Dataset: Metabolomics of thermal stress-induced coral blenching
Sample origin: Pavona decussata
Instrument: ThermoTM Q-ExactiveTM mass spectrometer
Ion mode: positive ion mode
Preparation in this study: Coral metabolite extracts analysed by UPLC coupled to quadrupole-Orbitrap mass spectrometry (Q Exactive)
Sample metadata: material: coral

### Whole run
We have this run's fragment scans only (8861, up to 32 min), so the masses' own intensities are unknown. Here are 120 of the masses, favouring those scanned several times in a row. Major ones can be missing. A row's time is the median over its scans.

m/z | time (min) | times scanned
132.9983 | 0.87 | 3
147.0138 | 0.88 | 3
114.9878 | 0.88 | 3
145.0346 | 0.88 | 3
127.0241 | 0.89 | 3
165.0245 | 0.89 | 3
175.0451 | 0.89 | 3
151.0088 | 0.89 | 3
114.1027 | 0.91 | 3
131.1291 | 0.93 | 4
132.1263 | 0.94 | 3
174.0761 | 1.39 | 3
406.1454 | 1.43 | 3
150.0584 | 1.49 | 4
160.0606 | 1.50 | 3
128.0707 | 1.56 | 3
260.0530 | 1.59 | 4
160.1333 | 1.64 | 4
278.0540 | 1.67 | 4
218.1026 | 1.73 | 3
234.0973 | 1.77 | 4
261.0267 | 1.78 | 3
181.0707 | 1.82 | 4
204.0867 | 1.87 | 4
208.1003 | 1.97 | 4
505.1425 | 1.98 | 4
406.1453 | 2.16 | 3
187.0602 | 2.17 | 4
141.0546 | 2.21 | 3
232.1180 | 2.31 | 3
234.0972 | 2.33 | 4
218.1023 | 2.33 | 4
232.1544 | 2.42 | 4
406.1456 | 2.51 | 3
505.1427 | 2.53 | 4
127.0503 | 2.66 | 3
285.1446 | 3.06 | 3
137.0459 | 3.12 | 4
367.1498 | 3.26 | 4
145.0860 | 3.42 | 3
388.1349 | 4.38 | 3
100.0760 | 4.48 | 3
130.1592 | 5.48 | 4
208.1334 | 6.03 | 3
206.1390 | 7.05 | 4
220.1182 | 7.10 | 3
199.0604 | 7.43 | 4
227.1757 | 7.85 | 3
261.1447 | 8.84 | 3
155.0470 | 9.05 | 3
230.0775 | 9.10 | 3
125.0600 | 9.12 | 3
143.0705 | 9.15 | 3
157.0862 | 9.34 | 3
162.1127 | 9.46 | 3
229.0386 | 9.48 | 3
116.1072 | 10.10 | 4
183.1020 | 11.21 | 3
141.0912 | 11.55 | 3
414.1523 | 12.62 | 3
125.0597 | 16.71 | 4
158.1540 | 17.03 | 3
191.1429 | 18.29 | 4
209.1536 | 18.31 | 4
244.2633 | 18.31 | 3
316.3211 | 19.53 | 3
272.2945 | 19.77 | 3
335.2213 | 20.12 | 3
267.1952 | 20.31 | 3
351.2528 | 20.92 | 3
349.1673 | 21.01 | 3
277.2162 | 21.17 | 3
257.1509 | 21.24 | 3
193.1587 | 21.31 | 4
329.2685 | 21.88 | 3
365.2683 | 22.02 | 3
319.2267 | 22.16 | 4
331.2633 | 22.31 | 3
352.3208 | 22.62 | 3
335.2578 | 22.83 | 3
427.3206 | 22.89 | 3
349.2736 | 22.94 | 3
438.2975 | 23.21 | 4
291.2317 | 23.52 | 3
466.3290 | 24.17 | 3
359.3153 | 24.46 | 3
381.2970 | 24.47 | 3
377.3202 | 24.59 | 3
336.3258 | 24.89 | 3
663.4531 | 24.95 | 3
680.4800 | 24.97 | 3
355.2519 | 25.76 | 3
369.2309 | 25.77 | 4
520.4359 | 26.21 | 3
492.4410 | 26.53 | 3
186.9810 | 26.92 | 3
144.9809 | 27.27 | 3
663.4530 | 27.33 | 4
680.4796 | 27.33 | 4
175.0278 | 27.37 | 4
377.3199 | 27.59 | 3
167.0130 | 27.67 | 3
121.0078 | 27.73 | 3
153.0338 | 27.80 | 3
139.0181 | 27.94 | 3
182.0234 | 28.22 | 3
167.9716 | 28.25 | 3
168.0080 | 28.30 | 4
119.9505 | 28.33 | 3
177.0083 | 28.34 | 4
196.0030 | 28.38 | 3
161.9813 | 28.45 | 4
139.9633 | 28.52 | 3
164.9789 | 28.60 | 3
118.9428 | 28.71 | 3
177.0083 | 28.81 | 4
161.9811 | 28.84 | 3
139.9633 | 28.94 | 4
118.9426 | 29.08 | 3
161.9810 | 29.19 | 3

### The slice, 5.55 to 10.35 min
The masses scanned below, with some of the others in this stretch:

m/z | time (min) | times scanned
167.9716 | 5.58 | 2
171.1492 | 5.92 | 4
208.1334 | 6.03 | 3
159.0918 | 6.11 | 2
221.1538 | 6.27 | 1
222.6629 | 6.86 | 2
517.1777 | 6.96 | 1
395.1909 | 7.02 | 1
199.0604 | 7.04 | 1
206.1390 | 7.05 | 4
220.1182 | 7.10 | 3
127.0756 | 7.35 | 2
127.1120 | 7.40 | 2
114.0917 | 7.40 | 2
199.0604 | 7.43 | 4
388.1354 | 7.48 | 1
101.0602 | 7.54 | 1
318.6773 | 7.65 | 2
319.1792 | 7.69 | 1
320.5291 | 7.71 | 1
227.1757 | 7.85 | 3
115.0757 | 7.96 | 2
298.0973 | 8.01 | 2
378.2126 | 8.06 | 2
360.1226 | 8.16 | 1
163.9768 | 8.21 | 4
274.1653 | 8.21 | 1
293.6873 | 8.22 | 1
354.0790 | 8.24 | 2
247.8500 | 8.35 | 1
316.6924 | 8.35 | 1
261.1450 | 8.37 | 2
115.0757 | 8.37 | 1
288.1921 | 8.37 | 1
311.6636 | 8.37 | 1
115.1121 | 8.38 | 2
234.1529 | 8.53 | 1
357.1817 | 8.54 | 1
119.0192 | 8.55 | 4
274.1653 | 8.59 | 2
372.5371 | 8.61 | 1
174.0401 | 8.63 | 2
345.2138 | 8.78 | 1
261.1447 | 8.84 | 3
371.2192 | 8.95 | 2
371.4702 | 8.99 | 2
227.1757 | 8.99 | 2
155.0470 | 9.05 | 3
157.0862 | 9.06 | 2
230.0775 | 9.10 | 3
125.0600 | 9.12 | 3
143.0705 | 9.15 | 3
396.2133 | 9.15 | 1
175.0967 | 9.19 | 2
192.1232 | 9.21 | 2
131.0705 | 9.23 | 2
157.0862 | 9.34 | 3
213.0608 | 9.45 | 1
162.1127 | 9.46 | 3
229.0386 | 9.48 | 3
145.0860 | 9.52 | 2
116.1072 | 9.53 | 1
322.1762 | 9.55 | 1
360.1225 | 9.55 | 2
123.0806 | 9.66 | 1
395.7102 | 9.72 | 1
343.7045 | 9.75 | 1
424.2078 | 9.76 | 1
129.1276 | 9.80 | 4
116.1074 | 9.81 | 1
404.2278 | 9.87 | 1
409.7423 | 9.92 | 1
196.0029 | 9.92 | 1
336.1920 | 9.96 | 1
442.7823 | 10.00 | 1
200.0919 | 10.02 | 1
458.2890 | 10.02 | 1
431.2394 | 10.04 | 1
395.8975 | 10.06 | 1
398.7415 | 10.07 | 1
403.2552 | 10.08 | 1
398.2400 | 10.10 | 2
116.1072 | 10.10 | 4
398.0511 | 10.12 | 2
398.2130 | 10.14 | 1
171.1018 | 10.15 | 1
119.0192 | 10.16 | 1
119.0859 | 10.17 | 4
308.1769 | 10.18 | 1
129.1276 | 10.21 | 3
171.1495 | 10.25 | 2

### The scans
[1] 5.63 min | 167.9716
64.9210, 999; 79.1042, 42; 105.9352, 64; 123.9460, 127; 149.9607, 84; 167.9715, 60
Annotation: Reads as inorganic or metal-containing ion. Confidence 0.65.

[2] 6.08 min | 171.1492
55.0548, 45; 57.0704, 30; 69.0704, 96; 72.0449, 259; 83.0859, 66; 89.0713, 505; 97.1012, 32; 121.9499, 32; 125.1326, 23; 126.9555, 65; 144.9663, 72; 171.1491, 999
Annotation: Tentatively 3-Cyclohexyl-1,1-dimethylurea, CN(C)C(=O)NC1CCCCC1 (C9H18N2O, [M+H]+). Confidence 0.61.
Ranked candidates for C9H18N2O [M+H]+:
0.61 3-Cyclohexyl-1,1-dimethylurea, CN(C)C(=O)NC1CCCCC1
0.39 none of these
Peak formulas, by exact mass:
55.0548: C4H7+
57.0704: C4H9+
69.0704: C5H9+
72.0449: C3H6NO+ (C6H13N lost)
83.0859: C6H11+ (C3H8N2O lost)
89.0713: C3H9N2O+ (C6H10 lost)
97.1012: C7H13+ (C2H6N2O lost)
171.1491: C9H19N2O+ (precursor)

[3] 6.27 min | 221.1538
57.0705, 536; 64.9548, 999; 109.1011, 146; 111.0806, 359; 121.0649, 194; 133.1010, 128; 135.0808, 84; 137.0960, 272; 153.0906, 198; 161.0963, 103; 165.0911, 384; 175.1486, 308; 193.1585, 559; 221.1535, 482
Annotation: Composition C14H21O2+; not identified further. Confidence 1.00. Likely class: Organooxygen compounds.
Peak formulas, by exact mass:
57.0705: C4H9+
109.1011: C8H13+
111.0806: C7H11O+
121.0649: C8H9O+
133.1010: C10H13+ (C4H8O2 lost)
135.0808: C9H11O+ (C5H10O lost)
137.0960: C9H13O+ (C5H8O lost)
153.0906: C9H13O2+ (C5H8 lost)
161.0963: C11H13O+ (C3H8O lost)
165.0911: C10H13O2+ (C4H8 lost)
175.1486: C13H19+ (CH2O2 lost)
193.1585: C13H21O+ (CO lost)
221.1535: C14H21O2+ (precursor)

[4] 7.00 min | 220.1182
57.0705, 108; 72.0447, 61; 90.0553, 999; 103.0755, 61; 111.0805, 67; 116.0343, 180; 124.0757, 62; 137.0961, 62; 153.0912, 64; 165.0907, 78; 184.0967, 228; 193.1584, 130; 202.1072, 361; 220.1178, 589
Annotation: Tentative: pantothenic acid (C9H17NO5, [M+H]+), CC(C)(CO)C(O)C(=O)NCCC(=O)O, or a close isomer. Compound class: Organooxygen compounds.
Peak formulas, by exact mass:
57.0705: C4H9+
72.0447: C3H6NO+
90.0553: C3H8NO2+
103.0755: C5H11O2+
116.0343: C4H6NO3+
124.0757: C7H10NO+
184.0967: C9H14NO3+ (2 H2O lost)
202.1072: C9H16NO4+ (H2O lost)
220.1178: C9H18NO5+ (precursor)

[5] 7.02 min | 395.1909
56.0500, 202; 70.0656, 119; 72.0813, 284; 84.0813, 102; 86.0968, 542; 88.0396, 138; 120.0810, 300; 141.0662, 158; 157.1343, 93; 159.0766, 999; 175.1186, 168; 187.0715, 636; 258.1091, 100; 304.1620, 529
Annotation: Small ions: 159.0766 C6H11N2O3+, 157.1343 C8H17N2O+, 141.0662 C6H9N2O2+, 120.0810 C8H10N+, 88.0396 C3H6NO2+, 86.0968 C5H12N+, 84.0813 C5H10N+, 72.0813 C4H10N+, 70.0656 C4H8N+, 56.0500 C3H6N+. No formula scored well. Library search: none.

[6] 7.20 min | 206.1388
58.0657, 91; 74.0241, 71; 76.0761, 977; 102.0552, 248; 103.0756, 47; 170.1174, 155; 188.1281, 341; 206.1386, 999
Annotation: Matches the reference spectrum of Dexpanthenol. Formula C9H19NO4, ion [M+H]+, structure CC(C)(CO)C(O)C(=O)NCCCO.
Peak formulas, by exact mass:
58.0657: C3H8N+
74.0241: C2H4NO2+
76.0761: C3H10NO+
102.0552: C4H8NO2+
103.0756: C5H11O2+
170.1174: C9H16NO2+ (2 H2O lost)
188.1281: C9H18NO3+ (H2O lost)
206.1386: C9H20NO4+ (precursor)

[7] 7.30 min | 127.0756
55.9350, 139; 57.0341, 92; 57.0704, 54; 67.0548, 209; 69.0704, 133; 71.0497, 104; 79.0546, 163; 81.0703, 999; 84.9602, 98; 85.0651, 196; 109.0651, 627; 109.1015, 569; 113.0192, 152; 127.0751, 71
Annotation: C7H11O2+; most likely C7H10O2 as [M+H]+. No structure assigned. Confidence 0.86.
Peak formulas, by exact mass:
57.0341: C3H5O+ (C4H6O lost)
57.0704: C4H9+ (C3H2O2 lost)
67.0548: C5H7+ (C2H4O2 lost)
69.0704: C5H9+ (C2H2O2 lost)
71.0497: C4H7O+ (C3H4O lost)
79.0546: C6H7+ (CH4O2 lost)
81.0703: C6H9+ (CH2O2 lost)
85.0651: C5H9O+ (C2H2O lost)
109.0651: C7H9O+ (H2O lost)
127.0751: C7H11O2+ (precursor)

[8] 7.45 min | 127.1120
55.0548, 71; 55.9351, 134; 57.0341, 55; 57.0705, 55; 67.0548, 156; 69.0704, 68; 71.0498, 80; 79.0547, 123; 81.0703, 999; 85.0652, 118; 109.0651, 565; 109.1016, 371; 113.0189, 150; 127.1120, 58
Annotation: C8H15O+; most likely C8H14O as [M+H]+. No structure assigned. Confidence 0.96.
Peak formulas, by exact mass:
55.0548: C4H7+ (C4H8O lost)
57.0341: C3H5O+ (C5H10 lost)
57.0705: C4H9+ (C4H6O lost)
67.0548: C5H7+ (C3H8O lost)
69.0704: C5H9+ (C3H6O lost)
71.0498: C4H7O+ (C4H8 lost)
79.0547: C6H7+
81.0703: C6H9+ (C2H6O lost)
85.0652: C5H9O+ (C3H6 lost)
109.1016: C8H13+ (H2O lost)
127.1120: C8H15O+ (precursor)

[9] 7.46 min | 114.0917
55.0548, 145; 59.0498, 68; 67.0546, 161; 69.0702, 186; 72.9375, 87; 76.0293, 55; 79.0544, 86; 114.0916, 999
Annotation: Composition C6H12NO+; not identified further. Confidence 1.00.
Peak formulas, by exact mass:
55.0548: C4H7+ (C2H5NO lost)
59.0498: C3H7O+ (C3H5N lost)
67.0546: C5H7+ (CH5NO lost)
69.0702: C5H9+ (CH3NO lost)
79.0544: C6H7+ (H2O + NH3 lost)
114.0916: C6H12NO+ (precursor)

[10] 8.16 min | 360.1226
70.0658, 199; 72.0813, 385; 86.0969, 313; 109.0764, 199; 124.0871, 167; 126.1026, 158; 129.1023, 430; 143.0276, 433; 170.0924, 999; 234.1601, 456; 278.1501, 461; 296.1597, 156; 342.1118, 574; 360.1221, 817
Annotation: C14H22N3O6S+; most likely C14H21N3O6S as [M+H]+. No structure assigned. Confidence 0.77.
Peak formulas, by exact mass:
70.0658: C4H8N+
72.0813: C4H10N+
86.0969: C5H12N+
109.0764: C6H9N2+
124.0871: C6H10N3+
126.1026: C6H12N3+
129.1023: C6H13N2O+
143.0276: C5H7N2OS+
170.0924: C7H12N3O2+
234.1601: C13H20N3O+
278.1501: C14H20N3O3+ (H2O3S lost)
342.1118: C14H20N3O5S+ (H2O lost)
360.1221: C14H22N3O6S+ (precursor)

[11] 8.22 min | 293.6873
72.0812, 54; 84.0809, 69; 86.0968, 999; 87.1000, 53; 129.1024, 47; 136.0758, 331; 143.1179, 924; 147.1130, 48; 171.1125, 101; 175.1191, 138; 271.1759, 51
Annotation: Small ions: 86.0968 C5H12N+, 84.0809 C5H10N+, 72.0812 C4H10N+. No formula scored well. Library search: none.

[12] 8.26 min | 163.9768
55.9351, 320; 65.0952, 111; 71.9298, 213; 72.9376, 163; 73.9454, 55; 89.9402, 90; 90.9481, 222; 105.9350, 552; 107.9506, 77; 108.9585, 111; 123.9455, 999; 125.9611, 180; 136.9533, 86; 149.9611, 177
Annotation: Reads as inorganic or metal-containing ion. Confidence 0.80.

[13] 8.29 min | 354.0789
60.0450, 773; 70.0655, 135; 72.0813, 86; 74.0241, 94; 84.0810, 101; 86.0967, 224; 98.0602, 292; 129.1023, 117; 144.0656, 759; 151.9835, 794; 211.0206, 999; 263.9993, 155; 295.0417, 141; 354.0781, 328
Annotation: Small ions: 144.0656 C6H10NO3+, 129.1023 C6H13N2O+, 98.0602 C5H8NO+, 86.0967 C5H12N+, 84.0810 C5H10N+, 74.0241 C2H4NO2+, 72.0813 C4H10N+, 70.0655 C4H8N+, 60.0450 C2H6NO+. Tentative formulas, best first: C11H20N3O6S2+, score 0.47. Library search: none.

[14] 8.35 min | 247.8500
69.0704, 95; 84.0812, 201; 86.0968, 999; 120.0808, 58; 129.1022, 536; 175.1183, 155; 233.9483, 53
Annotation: No formula scored well. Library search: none.

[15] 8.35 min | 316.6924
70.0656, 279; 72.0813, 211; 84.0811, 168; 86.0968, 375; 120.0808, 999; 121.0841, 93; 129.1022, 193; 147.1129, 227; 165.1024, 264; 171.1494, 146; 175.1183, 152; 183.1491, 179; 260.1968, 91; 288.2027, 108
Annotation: Small ions: 86.0968 C5H12N+, 84.0811 C5H10N+, 72.0813 C4H10N+, 70.0656 C4H8N+. No formula scored well. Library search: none.

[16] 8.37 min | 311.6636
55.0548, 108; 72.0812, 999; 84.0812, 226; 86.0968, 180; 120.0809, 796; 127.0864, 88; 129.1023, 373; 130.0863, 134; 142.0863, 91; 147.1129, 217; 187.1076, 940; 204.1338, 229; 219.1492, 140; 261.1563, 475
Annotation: Small ions: 86.0968 C5H12N+, 84.0812 C5H10N+, 72.0812 C4H10N+, 55.0548 C4H7+. No formula scored well. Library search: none.

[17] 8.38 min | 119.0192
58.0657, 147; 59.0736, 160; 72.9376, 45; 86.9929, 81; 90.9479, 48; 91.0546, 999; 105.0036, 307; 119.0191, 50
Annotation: Likely magnesium adduct ion: MgC2H7O4+. Confidence 0.75.

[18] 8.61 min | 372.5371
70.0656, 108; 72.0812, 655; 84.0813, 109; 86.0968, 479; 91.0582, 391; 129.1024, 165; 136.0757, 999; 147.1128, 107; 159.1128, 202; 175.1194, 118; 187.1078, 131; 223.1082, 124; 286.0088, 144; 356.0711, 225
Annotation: Small ions: 147.1128 C6H15N2O2+, 136.0757 C8H10NO+, 129.1024 C6H13N2O+, 86.0968 C5H12N+, 84.0813 C5H10N+, 72.0812 C4H10N+, 70.0656 C4H8N+. No formula scored well. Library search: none.

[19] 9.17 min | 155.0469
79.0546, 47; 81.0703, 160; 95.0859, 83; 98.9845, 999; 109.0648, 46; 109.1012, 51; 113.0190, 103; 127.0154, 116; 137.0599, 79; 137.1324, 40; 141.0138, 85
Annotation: [M+H]+ of C4H11O4P, probably Diethyl hydrogen phosphate, CCOP(=O)(O)OCC. Confidence 0.81. Likely class: Organic phosphoric acids and derivatives.
Ranked candidates for C4H11O4P [M+H]+:
0.81 Diethyl hydrogen phosphate, CCOP(=O)(O)OCC
0.19 none of these
Peak formulas, by exact mass:
98.9845: H4O4P+ (C4H8 lost)
127.0154: C2H8O4P+ (C2H4 lost)

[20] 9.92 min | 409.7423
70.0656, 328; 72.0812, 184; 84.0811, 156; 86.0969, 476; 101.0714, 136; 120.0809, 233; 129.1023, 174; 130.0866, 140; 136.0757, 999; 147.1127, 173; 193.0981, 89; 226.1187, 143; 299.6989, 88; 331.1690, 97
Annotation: Small ions: 147.1127 C6H15N2O2+, 136.0757 C8H10NO+, 130.0866 C6H12NO2+, 129.1023 C6H13N2O+, 120.0809 C8H10N+, 101.0714 C4H9N2O+, 86.0969 C5H12N+, 84.0811 C5H10N+, 72.0812 C4H10N+, 70.0656 C4H8N+. No formula scored well. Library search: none.

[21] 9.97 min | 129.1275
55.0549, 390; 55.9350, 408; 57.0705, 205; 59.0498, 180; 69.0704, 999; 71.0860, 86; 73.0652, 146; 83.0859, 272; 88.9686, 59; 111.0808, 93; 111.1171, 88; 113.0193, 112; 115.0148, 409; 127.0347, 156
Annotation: C8H17O+; most likely C8H16O as [M+H]+. No structure assigned. Confidence 0.93.
Ranked candidates for C8H16O [M+H]+:
0.44 1-Octen-3-ol, C=CC(O)CCCCC
0.56 none of these
Peak formulas, by exact mass:
55.0549: C4H7+ (C4H10O lost)
57.0705: C4H9+ (C4H8O lost)
59.0498: C3H7O+ (C5H10 lost)
69.0704: C5H9+ (C3H8O lost)
71.0860: C5H11+ (C3H6O lost)
73.0652: C4H9O+ (C4H8 lost)
83.0859: C6H11+ (C2H6O lost)
111.1171: C8H15+ (H2O lost)

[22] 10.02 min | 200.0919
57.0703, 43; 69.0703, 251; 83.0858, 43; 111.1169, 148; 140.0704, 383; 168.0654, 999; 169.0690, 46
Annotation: C9H14NO4+; most likely C9H13NO4 as [M+H]+. No structure assigned. Confidence 0.71.
Peak formulas, by exact mass:
57.0703: C4H9+
69.0703: C5H9+
83.0858: C6H11+
140.0704: C7H10NO2+ (C2H4O2 lost)
168.0654: C8H10NO3+ (CH4O lost)

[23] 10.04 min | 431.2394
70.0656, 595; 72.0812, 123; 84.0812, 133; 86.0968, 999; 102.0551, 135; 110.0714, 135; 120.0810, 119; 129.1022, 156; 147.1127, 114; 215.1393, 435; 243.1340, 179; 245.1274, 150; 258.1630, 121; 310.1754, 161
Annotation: Small ions: 147.1127 C6H15N2O2+, 129.1022 C6H13N2O+, 120.0810 C8H10N+, 110.0714 C5H8N3+, 102.0551 C4H8NO2+, 86.0968 C5H12N+, 84.0812 C5H10N+, 72.0812 C4H10N+, 70.0656 C4H8N+. Tentative formulas, best first: C19H32N6NaO4+, score 0.15. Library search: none.

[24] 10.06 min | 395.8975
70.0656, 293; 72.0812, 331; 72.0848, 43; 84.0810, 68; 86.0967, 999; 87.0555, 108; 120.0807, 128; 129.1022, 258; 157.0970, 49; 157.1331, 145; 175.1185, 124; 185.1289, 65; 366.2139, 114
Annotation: Small ions: 120.0807 C8H10N+, 87.0555 C3H7N2O+, 86.0967 C5H12N+, 84.0810 C5H10N+, 72.0812 C4H10N+, 70.0656 C4H8N+. No formula scored well. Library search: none.

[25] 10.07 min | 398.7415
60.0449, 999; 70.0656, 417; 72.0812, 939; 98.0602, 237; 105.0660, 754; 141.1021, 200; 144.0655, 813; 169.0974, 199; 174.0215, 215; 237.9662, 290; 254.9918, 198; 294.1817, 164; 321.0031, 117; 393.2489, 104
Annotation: Small ions: 169.0974 C8H13N2O2+, 144.0655 C6H10NO3+, 105.0660 C3H9N2O2+, 98.0602 C5H8NO+, 72.0812 C4H10N+, 70.0656 C4H8N+, 60.0449 C2H6NO+. No formula scored well. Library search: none.

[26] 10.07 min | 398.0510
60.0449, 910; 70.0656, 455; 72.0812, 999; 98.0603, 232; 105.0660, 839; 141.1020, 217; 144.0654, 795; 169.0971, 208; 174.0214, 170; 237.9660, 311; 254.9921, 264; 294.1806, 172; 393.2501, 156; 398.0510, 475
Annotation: Small ions: 144.0654 C6H10NO3+, 105.0660 C3H9N2O2+, 98.0603 C5H8NO+, 72.0812 C4H10N+, 70.0656 C4H8N+, 60.0449 C2H6NO+. Tentative formulas, best first: C11H18N3O9P2+, score 0.41. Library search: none.

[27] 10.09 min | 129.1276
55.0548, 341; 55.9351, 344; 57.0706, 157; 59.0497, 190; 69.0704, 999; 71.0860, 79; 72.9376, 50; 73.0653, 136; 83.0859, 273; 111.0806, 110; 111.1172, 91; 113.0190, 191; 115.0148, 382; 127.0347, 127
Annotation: C8H17O+; most likely C8H16O as [M+H]+. No structure assigned. Confidence 0.93.
Ranked candidates for C8H16O [M+H]+:
0.44 1-Octen-3-ol, C=CC(O)CCCCC
0.56 none of these
Peak formulas, by exact mass:
55.0548: C4H7+ (C4H10O lost)
57.0706: C4H9+ (C4H8O lost)
59.0497: C3H7O+ (C5H10 lost)
69.0704: C5H9+ (C3H8O lost)
71.0860: C5H11+ (C3H6O lost)
73.0653: C4H9O+ (C4H8 lost)
83.0859: C6H11+ (C2H6O lost)
111.1172: C8H15+ (H2O lost)

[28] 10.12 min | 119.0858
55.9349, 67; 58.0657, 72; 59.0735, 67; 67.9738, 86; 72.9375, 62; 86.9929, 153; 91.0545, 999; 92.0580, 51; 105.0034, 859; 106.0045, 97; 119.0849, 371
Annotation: Neutral losses: C2H4 to 91.0545. Small ions: 91.0545 C7H7+. No formula scored well. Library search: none.

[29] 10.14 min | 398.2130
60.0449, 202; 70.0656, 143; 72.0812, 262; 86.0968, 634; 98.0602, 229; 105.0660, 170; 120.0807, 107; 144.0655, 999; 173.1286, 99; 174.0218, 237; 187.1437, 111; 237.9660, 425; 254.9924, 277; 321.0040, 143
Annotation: Small ions: 173.1286 C8H17N2O2+, 144.0655 C6H10NO3+, 120.0807 C8H10N+, 105.0660 C3H9N2O2+, 98.0602 C5H8NO+, 86.0968 C5H12N+, 72.0812 C4H10N+, 70.0656 C4H8N+, 60.0449 C2H6NO+. No formula scored well. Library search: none.

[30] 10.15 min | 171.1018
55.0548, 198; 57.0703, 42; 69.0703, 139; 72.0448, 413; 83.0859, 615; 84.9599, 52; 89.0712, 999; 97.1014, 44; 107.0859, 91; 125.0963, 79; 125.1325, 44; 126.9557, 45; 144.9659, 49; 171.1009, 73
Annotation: Composition C9H15O3+; not identified further.

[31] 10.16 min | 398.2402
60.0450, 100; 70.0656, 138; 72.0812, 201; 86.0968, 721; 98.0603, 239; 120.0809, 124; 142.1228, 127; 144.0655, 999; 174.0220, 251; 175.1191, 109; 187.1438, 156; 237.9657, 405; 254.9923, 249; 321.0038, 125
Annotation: Tentative composition C18H32N5O5+. The call may need more than this one scan. Confidence 0.60.
Peak formulas, by exact mass:
60.0450: C2H6NO+
70.0656: C4H8N+
72.0812: C4H10N+
86.0968: C5H12N+
98.0603: C5H8NO+
120.0809: C8H10N+
142.1228: C8H16NO+
144.0655: C6H10NO3+
175.1191: C6H15N4O2+
187.1438: C9H19N2O2+

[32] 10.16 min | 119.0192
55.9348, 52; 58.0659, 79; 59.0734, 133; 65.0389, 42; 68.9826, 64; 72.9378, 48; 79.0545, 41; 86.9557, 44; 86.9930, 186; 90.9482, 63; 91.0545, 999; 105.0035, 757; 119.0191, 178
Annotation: Likely magnesium adduct ion: MgC2H7O4+. Confidence 0.75.

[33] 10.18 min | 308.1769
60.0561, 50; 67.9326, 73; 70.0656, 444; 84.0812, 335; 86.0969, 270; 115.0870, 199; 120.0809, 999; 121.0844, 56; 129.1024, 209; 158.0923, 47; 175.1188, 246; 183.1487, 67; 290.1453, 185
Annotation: Small ions: 129.1024 C6H13N2O+, 120.0809 C8H10N+, 115.0870 C5H11N2O+, 86.0969 C5H12N+, 84.0812 C5H10N+, 70.0656 C4H8N+. Tentative formulas, best first: C17H27NO2P+, score 0.09; C19H22N3O+, score 0.08. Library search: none.

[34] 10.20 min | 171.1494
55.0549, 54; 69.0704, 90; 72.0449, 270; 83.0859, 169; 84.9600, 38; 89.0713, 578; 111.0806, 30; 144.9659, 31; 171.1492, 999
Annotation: Tentatively 3-Cyclohexyl-1,1-dimethylurea, CN(C)C(=O)NC1CCCCC1 (C9H18N2O, [M+H]+). Confidence 0.62.
Ranked candidates for C9H18N2O [M+H]+:
0.62 3-Cyclohexyl-1,1-dimethylurea, CN(C)C(=O)NC1CCCCC1
0.38 none of these
Peak formulas, by exact mass:
55.0549: C4H7+
69.0704: C5H9+
72.0449: C3H6NO+ (C6H13N lost)
83.0859: C6H11+ (C3H8N2O lost)
89.0713: C3H9N2O+ (C6H10 lost)
111.0806: C7H11O+ (C2H8N2 lost)
171.1492: C9H19N2O+ (precursor)

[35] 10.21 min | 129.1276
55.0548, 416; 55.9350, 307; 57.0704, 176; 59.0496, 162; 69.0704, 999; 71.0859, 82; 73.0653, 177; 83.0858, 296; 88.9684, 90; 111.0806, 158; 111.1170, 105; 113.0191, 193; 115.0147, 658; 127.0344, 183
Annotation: C8H17O+; most likely C8H16O as [M+H]+. No structure assigned. Confidence 0.93.
Ranked candidates for C8H16O [M+H]+:
0.44 1-Octen-3-ol, C=CC(O)CCCCC
0.56 none of these
Peak formulas, by exact mass:
55.0548: C4H7+ (C4H10O lost)
57.0704: C4H9+ (C4H8O lost)
59.0496: C3H7O+ (C5H10 lost)
69.0704: C5H9+ (C3H8O lost)
71.0859: C5H11+ (C3H6O lost)
73.0653: C4H9O+ (C4H8 lost)
83.0858: C6H11+ (C2H6O lost)
111.1170: C8H15+ (H2O lost)

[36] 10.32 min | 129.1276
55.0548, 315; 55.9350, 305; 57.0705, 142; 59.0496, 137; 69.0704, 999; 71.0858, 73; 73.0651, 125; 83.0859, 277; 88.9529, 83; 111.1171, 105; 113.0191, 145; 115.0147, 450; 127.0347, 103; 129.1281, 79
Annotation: C8H17O+; most likely C8H16O as [M+H]+. No structure assigned. Confidence 0.93.
Ranked candidates for C8H16O [M+H]+:
0.44 1-Octen-3-ol, C=CC(O)CCCCC
0.56 none of these
Peak formulas, by exact mass:
55.0548: C4H7+ (C4H10O lost)
57.0705: C4H9+ (C4H8O lost)
59.0496: C3H7O+ (C5H10 lost)
69.0704: C5H9+ (C3H8O lost)
71.0858: C5H11+ (C3H6O lost)
73.0651: C4H9O+ (C4H8 lost)
83.0859: C6H11+ (C2H6O lost)
111.1171: C8H15+ (H2O lost)
129.1281: C8H17O+ (precursor)

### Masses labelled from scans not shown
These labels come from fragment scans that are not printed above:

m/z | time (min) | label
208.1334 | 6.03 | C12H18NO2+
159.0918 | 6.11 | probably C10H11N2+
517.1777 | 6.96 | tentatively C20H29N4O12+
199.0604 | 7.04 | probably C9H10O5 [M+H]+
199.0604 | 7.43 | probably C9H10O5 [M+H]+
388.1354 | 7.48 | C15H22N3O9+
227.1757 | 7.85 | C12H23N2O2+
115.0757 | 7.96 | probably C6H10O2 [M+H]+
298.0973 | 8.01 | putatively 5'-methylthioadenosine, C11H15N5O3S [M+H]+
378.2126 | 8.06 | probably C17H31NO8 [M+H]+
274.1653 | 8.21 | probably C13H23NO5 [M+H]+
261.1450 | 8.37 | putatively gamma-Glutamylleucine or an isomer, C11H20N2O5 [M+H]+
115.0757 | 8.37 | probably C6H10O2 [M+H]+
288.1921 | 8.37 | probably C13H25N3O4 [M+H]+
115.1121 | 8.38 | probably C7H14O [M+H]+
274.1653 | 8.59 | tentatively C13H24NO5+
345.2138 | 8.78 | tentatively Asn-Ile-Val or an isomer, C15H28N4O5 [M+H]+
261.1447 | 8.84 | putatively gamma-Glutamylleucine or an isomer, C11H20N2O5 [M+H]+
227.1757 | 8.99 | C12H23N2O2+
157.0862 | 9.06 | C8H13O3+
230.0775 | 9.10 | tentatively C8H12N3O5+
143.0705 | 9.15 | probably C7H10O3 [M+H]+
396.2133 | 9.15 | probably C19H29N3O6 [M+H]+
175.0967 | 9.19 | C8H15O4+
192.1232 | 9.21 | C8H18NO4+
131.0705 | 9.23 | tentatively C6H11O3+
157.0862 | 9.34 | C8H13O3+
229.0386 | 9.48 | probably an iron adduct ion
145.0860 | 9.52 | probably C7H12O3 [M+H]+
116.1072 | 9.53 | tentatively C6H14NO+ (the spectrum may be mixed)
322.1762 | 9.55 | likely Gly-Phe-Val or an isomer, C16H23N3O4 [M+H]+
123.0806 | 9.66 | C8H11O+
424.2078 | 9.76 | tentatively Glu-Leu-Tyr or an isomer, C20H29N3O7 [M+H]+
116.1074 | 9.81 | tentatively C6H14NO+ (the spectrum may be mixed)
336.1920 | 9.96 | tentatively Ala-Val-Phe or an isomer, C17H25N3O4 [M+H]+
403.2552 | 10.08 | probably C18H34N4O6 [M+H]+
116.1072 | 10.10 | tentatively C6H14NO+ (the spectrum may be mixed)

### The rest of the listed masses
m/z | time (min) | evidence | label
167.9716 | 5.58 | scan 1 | probably an inorganic or metal-containing ion
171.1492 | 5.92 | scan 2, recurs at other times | tentatively 3-Cyclohexyl-1,1-dimethylurea, C9H18N2O [M+H]+ (perhaps background, or a peak's tail)
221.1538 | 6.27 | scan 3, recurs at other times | C14H21O2+ (perhaps background, or a peak's tail)
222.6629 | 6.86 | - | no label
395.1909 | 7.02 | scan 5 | no label
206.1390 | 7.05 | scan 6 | putatively Dexpanthenol, C9H19NO4 [M+H]+
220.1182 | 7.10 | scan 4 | tentatively pantothenic acid or an isomer, C9H17NO5 [M+H]+
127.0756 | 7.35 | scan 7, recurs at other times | probably C7H10O2 [M+H]+ (perhaps background, or a peak's tail)
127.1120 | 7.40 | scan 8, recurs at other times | probably C8H14O [M+H]+ (perhaps background, or a peak's tail)
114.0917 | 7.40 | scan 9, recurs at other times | C6H12NO+ (perhaps background, or a peak's tail)
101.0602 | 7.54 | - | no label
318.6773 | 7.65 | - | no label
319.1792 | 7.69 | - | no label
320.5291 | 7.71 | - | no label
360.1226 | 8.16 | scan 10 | probably C14H21N3O6S [M+H]+
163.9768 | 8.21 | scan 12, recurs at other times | probably an inorganic or metal-containing ion (perhaps background, or a peak's tail)
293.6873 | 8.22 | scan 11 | no label
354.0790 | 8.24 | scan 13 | no label
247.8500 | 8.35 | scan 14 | no label
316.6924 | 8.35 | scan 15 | no label
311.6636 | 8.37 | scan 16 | no label
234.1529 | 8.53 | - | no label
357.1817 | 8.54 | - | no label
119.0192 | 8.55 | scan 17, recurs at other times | probably a magnesium adduct ion (perhaps background, or a peak's tail)
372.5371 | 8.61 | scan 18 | no label
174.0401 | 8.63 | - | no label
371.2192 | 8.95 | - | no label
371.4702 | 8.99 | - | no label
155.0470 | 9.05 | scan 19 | likely Diethyl hydrogen phosphate, C4H11O4P [M+H]+, usually a lab contaminant
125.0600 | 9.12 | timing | probably [M+H-H2O]+ of the molecule that gives 143.0705 (C7H10O3)
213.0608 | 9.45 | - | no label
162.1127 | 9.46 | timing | probably [M+NH4]+ of the molecule that gives 145.0860 (C7H12O3)
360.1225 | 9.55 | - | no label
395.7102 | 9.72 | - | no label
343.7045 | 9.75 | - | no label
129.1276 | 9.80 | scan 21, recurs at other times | probably C8H16O [M+H]+ (perhaps background, or a peak's tail)
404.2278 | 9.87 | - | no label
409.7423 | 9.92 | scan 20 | no label
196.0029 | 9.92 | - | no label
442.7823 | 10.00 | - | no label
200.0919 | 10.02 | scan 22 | probably C9H13NO4 [M+H]+
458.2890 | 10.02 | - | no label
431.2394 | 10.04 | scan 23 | no label
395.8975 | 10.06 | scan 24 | no label
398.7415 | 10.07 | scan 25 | no label
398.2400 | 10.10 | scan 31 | tentatively C18H32N5O5+
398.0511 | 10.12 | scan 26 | no label
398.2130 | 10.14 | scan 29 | no label
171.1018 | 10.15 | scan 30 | probably C9H15O3+
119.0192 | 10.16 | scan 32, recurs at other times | probably a magnesium adduct ion (perhaps background, or a peak's tail)
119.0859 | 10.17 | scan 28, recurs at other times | no label (perhaps background, or a peak's tail)
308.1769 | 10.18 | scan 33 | no label
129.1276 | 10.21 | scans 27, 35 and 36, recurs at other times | probably C8H16O [M+H]+ (perhaps background, or a peak's tail)
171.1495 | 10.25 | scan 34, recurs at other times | tentatively 3-Cyclohexyl-1,1-dimethylurea, C9H18N2O [M+H]+ (perhaps background, or a peak's tail)

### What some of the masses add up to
- At 9.15 min, 2 masses probably come from one molecule, C7H10O3: 143.0705 [M+H]+ and 125.0600 [M+H-H2O]+.
- At 9.52 min, 2 masses probably come from one molecule, C7H12O3: 145.0860 [M+H]+ and 162.1127 [M+NH4]+.